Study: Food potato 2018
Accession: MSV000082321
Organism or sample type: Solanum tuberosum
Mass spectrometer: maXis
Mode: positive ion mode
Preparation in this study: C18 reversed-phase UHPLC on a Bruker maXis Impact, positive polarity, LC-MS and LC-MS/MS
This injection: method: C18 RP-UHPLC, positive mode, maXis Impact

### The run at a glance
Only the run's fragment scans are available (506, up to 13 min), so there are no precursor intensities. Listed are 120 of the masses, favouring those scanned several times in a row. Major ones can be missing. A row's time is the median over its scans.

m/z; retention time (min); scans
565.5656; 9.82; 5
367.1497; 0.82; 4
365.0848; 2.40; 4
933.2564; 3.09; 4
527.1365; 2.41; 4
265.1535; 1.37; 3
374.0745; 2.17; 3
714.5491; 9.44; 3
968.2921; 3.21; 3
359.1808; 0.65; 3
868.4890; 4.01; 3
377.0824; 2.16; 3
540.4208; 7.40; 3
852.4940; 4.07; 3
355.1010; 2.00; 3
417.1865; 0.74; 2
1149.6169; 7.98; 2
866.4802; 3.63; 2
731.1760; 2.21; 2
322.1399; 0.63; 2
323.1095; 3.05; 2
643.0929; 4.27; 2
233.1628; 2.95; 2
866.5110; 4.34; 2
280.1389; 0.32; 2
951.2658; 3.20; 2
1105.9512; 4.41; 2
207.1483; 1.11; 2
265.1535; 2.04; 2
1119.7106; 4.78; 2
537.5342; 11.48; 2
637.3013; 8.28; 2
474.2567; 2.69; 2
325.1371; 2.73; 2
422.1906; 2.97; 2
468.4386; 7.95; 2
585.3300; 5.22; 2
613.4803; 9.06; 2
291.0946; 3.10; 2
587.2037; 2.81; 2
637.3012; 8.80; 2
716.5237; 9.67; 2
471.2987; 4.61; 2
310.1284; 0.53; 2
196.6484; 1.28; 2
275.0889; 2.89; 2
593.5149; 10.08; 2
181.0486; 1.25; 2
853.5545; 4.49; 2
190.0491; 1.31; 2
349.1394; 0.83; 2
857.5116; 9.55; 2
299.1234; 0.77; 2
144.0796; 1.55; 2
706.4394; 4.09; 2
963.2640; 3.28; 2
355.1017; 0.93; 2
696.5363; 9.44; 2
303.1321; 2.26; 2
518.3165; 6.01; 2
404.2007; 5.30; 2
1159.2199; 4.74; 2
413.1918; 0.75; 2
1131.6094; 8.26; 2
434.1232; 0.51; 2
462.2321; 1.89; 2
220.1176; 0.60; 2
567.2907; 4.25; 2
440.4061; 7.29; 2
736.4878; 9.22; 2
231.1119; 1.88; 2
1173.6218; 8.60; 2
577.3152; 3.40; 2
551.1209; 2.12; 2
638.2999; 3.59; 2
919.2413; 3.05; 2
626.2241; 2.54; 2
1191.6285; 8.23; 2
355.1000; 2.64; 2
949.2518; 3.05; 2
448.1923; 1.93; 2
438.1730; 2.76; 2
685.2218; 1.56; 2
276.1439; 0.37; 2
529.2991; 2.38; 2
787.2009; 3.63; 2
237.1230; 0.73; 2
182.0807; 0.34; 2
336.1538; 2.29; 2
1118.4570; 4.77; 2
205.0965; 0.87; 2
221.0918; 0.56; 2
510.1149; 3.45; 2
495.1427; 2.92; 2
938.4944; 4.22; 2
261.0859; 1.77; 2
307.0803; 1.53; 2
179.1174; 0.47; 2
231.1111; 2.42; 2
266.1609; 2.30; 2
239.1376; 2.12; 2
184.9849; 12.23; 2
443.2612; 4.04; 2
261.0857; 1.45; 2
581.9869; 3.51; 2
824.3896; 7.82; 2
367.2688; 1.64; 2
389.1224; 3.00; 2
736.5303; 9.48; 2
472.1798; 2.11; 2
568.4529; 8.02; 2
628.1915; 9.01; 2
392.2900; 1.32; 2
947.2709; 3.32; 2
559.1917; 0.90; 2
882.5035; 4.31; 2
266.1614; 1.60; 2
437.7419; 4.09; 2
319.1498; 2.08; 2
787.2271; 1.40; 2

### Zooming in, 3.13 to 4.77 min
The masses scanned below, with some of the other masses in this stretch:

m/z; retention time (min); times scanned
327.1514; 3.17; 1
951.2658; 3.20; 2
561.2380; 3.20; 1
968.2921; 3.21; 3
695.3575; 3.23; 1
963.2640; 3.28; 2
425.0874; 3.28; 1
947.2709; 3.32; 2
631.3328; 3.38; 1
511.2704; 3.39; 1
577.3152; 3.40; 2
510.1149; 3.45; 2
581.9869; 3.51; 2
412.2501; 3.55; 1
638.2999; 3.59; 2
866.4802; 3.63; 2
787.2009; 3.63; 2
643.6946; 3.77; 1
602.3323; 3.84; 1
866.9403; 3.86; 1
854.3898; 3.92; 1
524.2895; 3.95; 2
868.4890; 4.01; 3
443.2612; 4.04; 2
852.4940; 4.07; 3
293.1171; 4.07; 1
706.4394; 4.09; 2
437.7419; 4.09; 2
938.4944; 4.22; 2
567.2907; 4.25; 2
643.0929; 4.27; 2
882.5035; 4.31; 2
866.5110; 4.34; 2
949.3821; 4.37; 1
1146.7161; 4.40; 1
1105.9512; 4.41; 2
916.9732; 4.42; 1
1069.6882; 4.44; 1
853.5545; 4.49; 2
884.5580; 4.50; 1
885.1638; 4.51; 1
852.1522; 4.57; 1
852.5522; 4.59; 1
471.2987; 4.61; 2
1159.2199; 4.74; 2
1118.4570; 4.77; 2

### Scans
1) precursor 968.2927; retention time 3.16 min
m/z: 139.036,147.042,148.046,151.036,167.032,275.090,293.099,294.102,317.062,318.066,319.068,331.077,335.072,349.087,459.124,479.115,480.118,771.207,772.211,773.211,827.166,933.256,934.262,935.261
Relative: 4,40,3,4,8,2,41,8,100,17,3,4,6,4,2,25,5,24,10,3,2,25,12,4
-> Tentative composition C43H54NO24+.
Peak assignments:
- 147.042: C9H7O2+
- 167.032: C8H7O4+
- 293.099: C15H17O6+
- 317.062: C16H13O7+
- 331.077: C17H15O7+
- 335.072: C16H15O8+
- 349.087: C17H17O8+
- 479.115: C22H23O12+
- 933.256: C43H49O23+ (H2O + NH3 lost)

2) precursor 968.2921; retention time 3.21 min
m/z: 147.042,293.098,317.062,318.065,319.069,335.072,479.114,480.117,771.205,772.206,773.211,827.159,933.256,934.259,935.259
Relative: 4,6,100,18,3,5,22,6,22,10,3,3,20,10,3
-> Tentative composition C43H54NO24+.
Peak assignments:
- 293.098: C15H17O6+
- 317.062: C16H13O7+
- 335.072: C16H15O8+
- 479.114: C22H23O12+
- 771.205: C37H39O18+
- 933.256: C43H49O23+ (H2O + NH3 lost)

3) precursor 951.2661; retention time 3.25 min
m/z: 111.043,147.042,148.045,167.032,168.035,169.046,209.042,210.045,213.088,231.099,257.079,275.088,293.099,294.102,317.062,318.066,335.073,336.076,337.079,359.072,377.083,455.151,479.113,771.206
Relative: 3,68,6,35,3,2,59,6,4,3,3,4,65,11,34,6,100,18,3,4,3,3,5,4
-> C43H51O24+; most likely C43H50O24 as [M+H]+. No structure assigned. Class: Flavonoids.
Peak assignments:
- 147.042: C9H7O2+
- 167.032: C8H7O4+
- 209.042: C10H9O5+
- 275.088: C15H15O5+
- 293.099: C15H17O6+
- 317.062: C16H13O7+
- 335.073: C16H15O8+
- 359.072: C18H15O8+
- 479.113: C22H23O12+

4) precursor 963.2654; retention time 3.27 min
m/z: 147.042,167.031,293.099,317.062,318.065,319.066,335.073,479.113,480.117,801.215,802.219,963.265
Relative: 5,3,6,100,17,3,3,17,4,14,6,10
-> Tentatively COc1cc(C=CC(=O)OC2C(C)OC(OCC3OC(Oc4cc5c(OC6OC(CO)C(O)C(O)C6O)cc(O)cc5[o+]c4-c4cc(O)c(O)c(OC)c4)C(O)C(O)C3O)C(O)C2O)ccc1O or a related isomer (C44H51O24, [M]+). Class: Flavonoids.
Ranked candidates for C44H51O24 [M]+:
- 33% COc1cc(C=CC(=O)OC2C(C)OC(OCC3OC(Oc4cc5c(OC6OC(CO)C(O)C(O)C6O)cc(O)cc5[o+]c4-c4cc(O)c(O)c(OC)c4)C(O)C(O)C3O)C(O)C2O)ccc1O
- 4% COc1ccc(C=CC(=O)OC2C(C)OC(OCC3OC(Oc4cc5c(OC6OC(CO)C(O)C(O)C6O)cc(O)cc5[o+]c4-c4cc(O)c(O)c(OC)c4)C(O)C(O)C3O)C(O)C2O)cc1O
- 4% COc1cc(C=CC(=O)OC2C(O)C(C)OC(OC3C(CO)OC(Oc4cc5c(OC6OC(CO)C(O)C(O)C6O)cc(O)cc5[o+]c4-c4cc(O)c(O)c(OC)c4)C(O)C3O)C2O)ccc1O
- 59% not listed
Peak assignments:
- 147.042: C9H7O2+
- 293.099: C15H17O6+
- 317.062: C16H13O7+
- 479.113: C22H23O12+
- 801.215: C38H41O19+
- 963.265: C44H51O24+ precursor

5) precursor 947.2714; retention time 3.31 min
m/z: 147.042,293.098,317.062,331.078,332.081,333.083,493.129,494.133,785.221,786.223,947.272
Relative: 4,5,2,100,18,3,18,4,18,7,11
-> Ion formula C44H51O23+; adduct and structure open. Class: Flavonoids.
Peak assignments:
- 147.042: C9H7O2+
- 293.098: C15H17O6+
- 331.078: C17H15O7+
- 493.129: C23H25O12+
- 785.221: C38H41O18+
- 947.272: C44H51O23+ precursor

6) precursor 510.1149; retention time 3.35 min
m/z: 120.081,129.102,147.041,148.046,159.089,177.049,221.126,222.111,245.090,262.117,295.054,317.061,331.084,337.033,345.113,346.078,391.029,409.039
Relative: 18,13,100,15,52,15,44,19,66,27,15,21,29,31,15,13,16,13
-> Low-mass fragments fit 129.102 C6H13N2O+, 120.081 C8H10N+. Commonly read as 120.081 (phenylalanine immonium), though other structures fit.

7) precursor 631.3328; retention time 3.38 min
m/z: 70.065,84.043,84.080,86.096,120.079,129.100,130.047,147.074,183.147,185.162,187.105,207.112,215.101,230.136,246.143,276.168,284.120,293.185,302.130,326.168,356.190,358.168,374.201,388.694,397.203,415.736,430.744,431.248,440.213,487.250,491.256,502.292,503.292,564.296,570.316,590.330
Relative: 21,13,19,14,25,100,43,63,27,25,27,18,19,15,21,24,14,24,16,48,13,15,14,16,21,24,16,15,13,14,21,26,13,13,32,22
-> Neutral losses: C5H7NO3 to 502.292. Low-mass fragments fit 147.074 C5H11N2O3+, 86.096 C5H12N+, 84.080 C5H10N+, 70.065 C4H8N+. Commonly read as 84.080 (lysine or pipecolate immonium), 70.065 (proline immonium), though other structures fit.

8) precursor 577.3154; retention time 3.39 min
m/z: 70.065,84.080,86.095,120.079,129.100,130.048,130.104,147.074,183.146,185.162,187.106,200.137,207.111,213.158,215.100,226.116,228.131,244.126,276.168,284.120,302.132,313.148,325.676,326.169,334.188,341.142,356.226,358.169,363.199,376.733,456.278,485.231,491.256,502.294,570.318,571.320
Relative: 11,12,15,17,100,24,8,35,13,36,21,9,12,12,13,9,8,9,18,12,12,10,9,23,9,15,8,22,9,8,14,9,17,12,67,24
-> Low-mass fragments fit 147.074 C5H11N2O3+, 86.095 C5H12N+, 84.080 C5H10N+, 70.065 C4H8N+.

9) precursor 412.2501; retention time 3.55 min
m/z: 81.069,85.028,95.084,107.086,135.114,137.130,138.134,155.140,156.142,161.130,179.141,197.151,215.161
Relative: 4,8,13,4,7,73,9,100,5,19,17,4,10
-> C18H38NO9+; most likely C18H34O9 as [M+NH4]+. No structure assigned. Much of the strong signal is not assigned to this ion.

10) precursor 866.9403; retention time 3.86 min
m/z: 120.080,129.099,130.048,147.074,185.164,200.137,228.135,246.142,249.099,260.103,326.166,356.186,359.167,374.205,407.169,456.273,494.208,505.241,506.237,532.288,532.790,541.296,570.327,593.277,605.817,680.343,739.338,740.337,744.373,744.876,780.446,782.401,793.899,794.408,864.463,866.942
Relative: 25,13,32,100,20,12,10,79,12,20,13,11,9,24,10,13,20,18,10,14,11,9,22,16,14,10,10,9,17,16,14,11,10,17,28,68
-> Low-mass fragments fit 147.074 C5H11N2O3+, 120.080 C8H10N+. Commonly read as 120.080 (phenylalanine immonium), though other structures fit.

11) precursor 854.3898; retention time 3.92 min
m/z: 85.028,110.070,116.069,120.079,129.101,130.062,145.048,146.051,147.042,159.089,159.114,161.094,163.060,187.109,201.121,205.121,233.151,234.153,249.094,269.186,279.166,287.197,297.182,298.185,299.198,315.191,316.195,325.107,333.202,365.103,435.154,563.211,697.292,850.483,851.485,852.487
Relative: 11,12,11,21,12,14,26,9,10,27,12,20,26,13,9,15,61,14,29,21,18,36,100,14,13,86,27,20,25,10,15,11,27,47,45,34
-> Low-mass fragments fit 116.069 C5H10NO2+, 85.028 C4H5O2+.

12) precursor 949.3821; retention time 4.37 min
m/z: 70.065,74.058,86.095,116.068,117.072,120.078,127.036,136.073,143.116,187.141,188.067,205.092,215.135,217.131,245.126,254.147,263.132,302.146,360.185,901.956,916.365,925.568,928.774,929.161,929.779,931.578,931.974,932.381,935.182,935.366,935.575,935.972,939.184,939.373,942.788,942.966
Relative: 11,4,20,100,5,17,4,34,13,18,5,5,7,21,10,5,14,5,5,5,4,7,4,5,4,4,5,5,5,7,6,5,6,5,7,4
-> Low-mass fragments fit 86.095 C5H12N+, 70.065 C4H8N+. Commonly read as 86.095 (leucine or isoleucine immonium), though other structures fit.

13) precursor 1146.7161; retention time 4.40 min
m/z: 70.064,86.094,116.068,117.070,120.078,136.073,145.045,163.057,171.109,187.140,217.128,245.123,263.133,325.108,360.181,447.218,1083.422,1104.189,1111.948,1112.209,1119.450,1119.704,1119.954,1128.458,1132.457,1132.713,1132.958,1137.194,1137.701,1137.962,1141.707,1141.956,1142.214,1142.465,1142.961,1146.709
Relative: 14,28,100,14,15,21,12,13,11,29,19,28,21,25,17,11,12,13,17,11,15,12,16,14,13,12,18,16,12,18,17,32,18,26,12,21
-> Neutral losses: HCN to 1119.704. Low-mass fragments fit 70.064 C4H8N+.

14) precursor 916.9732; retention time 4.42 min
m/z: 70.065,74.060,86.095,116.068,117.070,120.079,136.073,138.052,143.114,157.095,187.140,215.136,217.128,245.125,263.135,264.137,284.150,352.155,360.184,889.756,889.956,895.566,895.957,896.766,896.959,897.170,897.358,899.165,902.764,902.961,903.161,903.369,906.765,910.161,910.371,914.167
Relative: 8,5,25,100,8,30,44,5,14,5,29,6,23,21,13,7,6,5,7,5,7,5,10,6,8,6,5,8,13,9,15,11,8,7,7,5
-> Low-mass fragments fit 86.095 C5H12N+, 70.065 C4H8N+. Commonly read as 86.095 (leucine or isoleucine immonium), though other structures fit.

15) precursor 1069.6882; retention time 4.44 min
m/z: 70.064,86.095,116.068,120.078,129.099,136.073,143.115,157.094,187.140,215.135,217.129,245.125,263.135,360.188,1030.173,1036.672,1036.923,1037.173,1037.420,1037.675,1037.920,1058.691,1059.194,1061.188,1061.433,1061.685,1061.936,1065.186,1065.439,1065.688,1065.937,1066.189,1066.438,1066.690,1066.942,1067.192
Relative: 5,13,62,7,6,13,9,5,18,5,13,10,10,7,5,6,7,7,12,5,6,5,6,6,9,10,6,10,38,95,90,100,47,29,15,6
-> Low-mass fragments fit 86.095 C5H12N+, 70.064 C4H8N+.

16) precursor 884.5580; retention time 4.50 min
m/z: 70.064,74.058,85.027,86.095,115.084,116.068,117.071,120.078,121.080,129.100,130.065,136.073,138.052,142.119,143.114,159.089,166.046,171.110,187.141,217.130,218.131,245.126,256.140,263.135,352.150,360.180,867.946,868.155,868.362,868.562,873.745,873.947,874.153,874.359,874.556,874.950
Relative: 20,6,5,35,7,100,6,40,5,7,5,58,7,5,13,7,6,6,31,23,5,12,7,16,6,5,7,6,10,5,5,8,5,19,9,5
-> Low-mass fragments fit 130.065 C9H8N+, 115.084 C5H11N2O+, 86.095 C5H12N+, 70.064 C4H8N+. Commonly read as 86.095 (leucine or isoleucine immonium), 70.064 (proline immonium), though other structures fit.

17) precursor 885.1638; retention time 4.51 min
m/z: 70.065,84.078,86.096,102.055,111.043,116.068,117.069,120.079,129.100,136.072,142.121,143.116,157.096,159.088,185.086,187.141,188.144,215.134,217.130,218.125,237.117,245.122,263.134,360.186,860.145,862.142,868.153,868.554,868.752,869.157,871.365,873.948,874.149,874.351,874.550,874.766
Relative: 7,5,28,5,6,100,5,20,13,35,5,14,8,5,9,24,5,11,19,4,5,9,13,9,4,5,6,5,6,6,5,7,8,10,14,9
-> Low-mass fragments fit 86.096 C5H12N+, 70.065 C4H8N+. Commonly read as 86.096 (leucine or isoleucine immonium), though other structures fit.

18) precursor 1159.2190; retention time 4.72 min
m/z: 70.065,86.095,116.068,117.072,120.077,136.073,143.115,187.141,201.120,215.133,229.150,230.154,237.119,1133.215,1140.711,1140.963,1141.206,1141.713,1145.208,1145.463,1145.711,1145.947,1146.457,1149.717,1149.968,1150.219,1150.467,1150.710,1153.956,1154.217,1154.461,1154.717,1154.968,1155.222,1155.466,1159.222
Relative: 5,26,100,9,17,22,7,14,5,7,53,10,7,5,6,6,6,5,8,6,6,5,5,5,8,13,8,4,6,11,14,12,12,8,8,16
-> Low-mass fragments fit 116.068 C5H10NO2+, 86.095 C5H12N+. Commonly read as 86.095 (leucine or isoleucine immonium), though other structures fit.

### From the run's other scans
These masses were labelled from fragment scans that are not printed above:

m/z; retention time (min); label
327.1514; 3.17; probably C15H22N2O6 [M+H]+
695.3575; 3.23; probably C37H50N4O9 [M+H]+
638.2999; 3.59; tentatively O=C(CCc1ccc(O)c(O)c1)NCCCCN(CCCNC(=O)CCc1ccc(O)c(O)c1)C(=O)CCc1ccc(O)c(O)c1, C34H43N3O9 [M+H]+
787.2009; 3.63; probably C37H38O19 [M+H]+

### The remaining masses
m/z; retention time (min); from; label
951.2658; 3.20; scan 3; probably C43H50O24 [M+H]+
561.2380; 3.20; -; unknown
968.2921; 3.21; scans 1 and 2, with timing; probably [M+NH4]+ of the molecule that gives 951.2658 (C43H50O24)
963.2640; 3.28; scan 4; tentatively COc1cc(C=CC(=O)OC2C(C)OC(OCC3OC(Oc4cc5c(OC6OC(CO)C(O)C(O)C6O)cc(O)cc5[o+]c4-c4cc(O)c(O)c(OC)c4)C(O)C(O)C3O)C(O)C2O)ccc1O or an isomer, C44H51O24 [M]+
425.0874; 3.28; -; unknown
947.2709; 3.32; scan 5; C44H51O23+
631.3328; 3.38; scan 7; unknown
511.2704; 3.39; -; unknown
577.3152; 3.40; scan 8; unknown
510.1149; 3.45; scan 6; unknown
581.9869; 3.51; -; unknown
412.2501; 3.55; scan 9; probably C18H34O9 [M+NH4]+ (the spectrum may be mixed)
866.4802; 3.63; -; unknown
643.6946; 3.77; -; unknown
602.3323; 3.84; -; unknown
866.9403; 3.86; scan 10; unknown
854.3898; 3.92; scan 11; unknown
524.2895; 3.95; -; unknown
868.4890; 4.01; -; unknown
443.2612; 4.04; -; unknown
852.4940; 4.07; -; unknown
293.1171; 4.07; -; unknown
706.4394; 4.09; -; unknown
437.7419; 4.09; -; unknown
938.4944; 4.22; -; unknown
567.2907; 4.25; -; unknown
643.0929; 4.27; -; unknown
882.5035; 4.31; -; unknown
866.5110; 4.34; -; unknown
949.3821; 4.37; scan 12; unknown
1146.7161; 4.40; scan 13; unknown
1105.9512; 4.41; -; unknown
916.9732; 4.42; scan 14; unknown
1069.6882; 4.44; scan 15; unknown
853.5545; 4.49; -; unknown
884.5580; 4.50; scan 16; unknown
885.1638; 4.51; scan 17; unknown
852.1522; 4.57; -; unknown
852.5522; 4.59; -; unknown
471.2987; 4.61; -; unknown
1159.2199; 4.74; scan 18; unknown
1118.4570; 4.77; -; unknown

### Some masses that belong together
- At 3.20 min, 2 masses probably come from one molecule, C43H50O24: 951.2658 [M+H]+ and 968.2921 [M+NH4]+.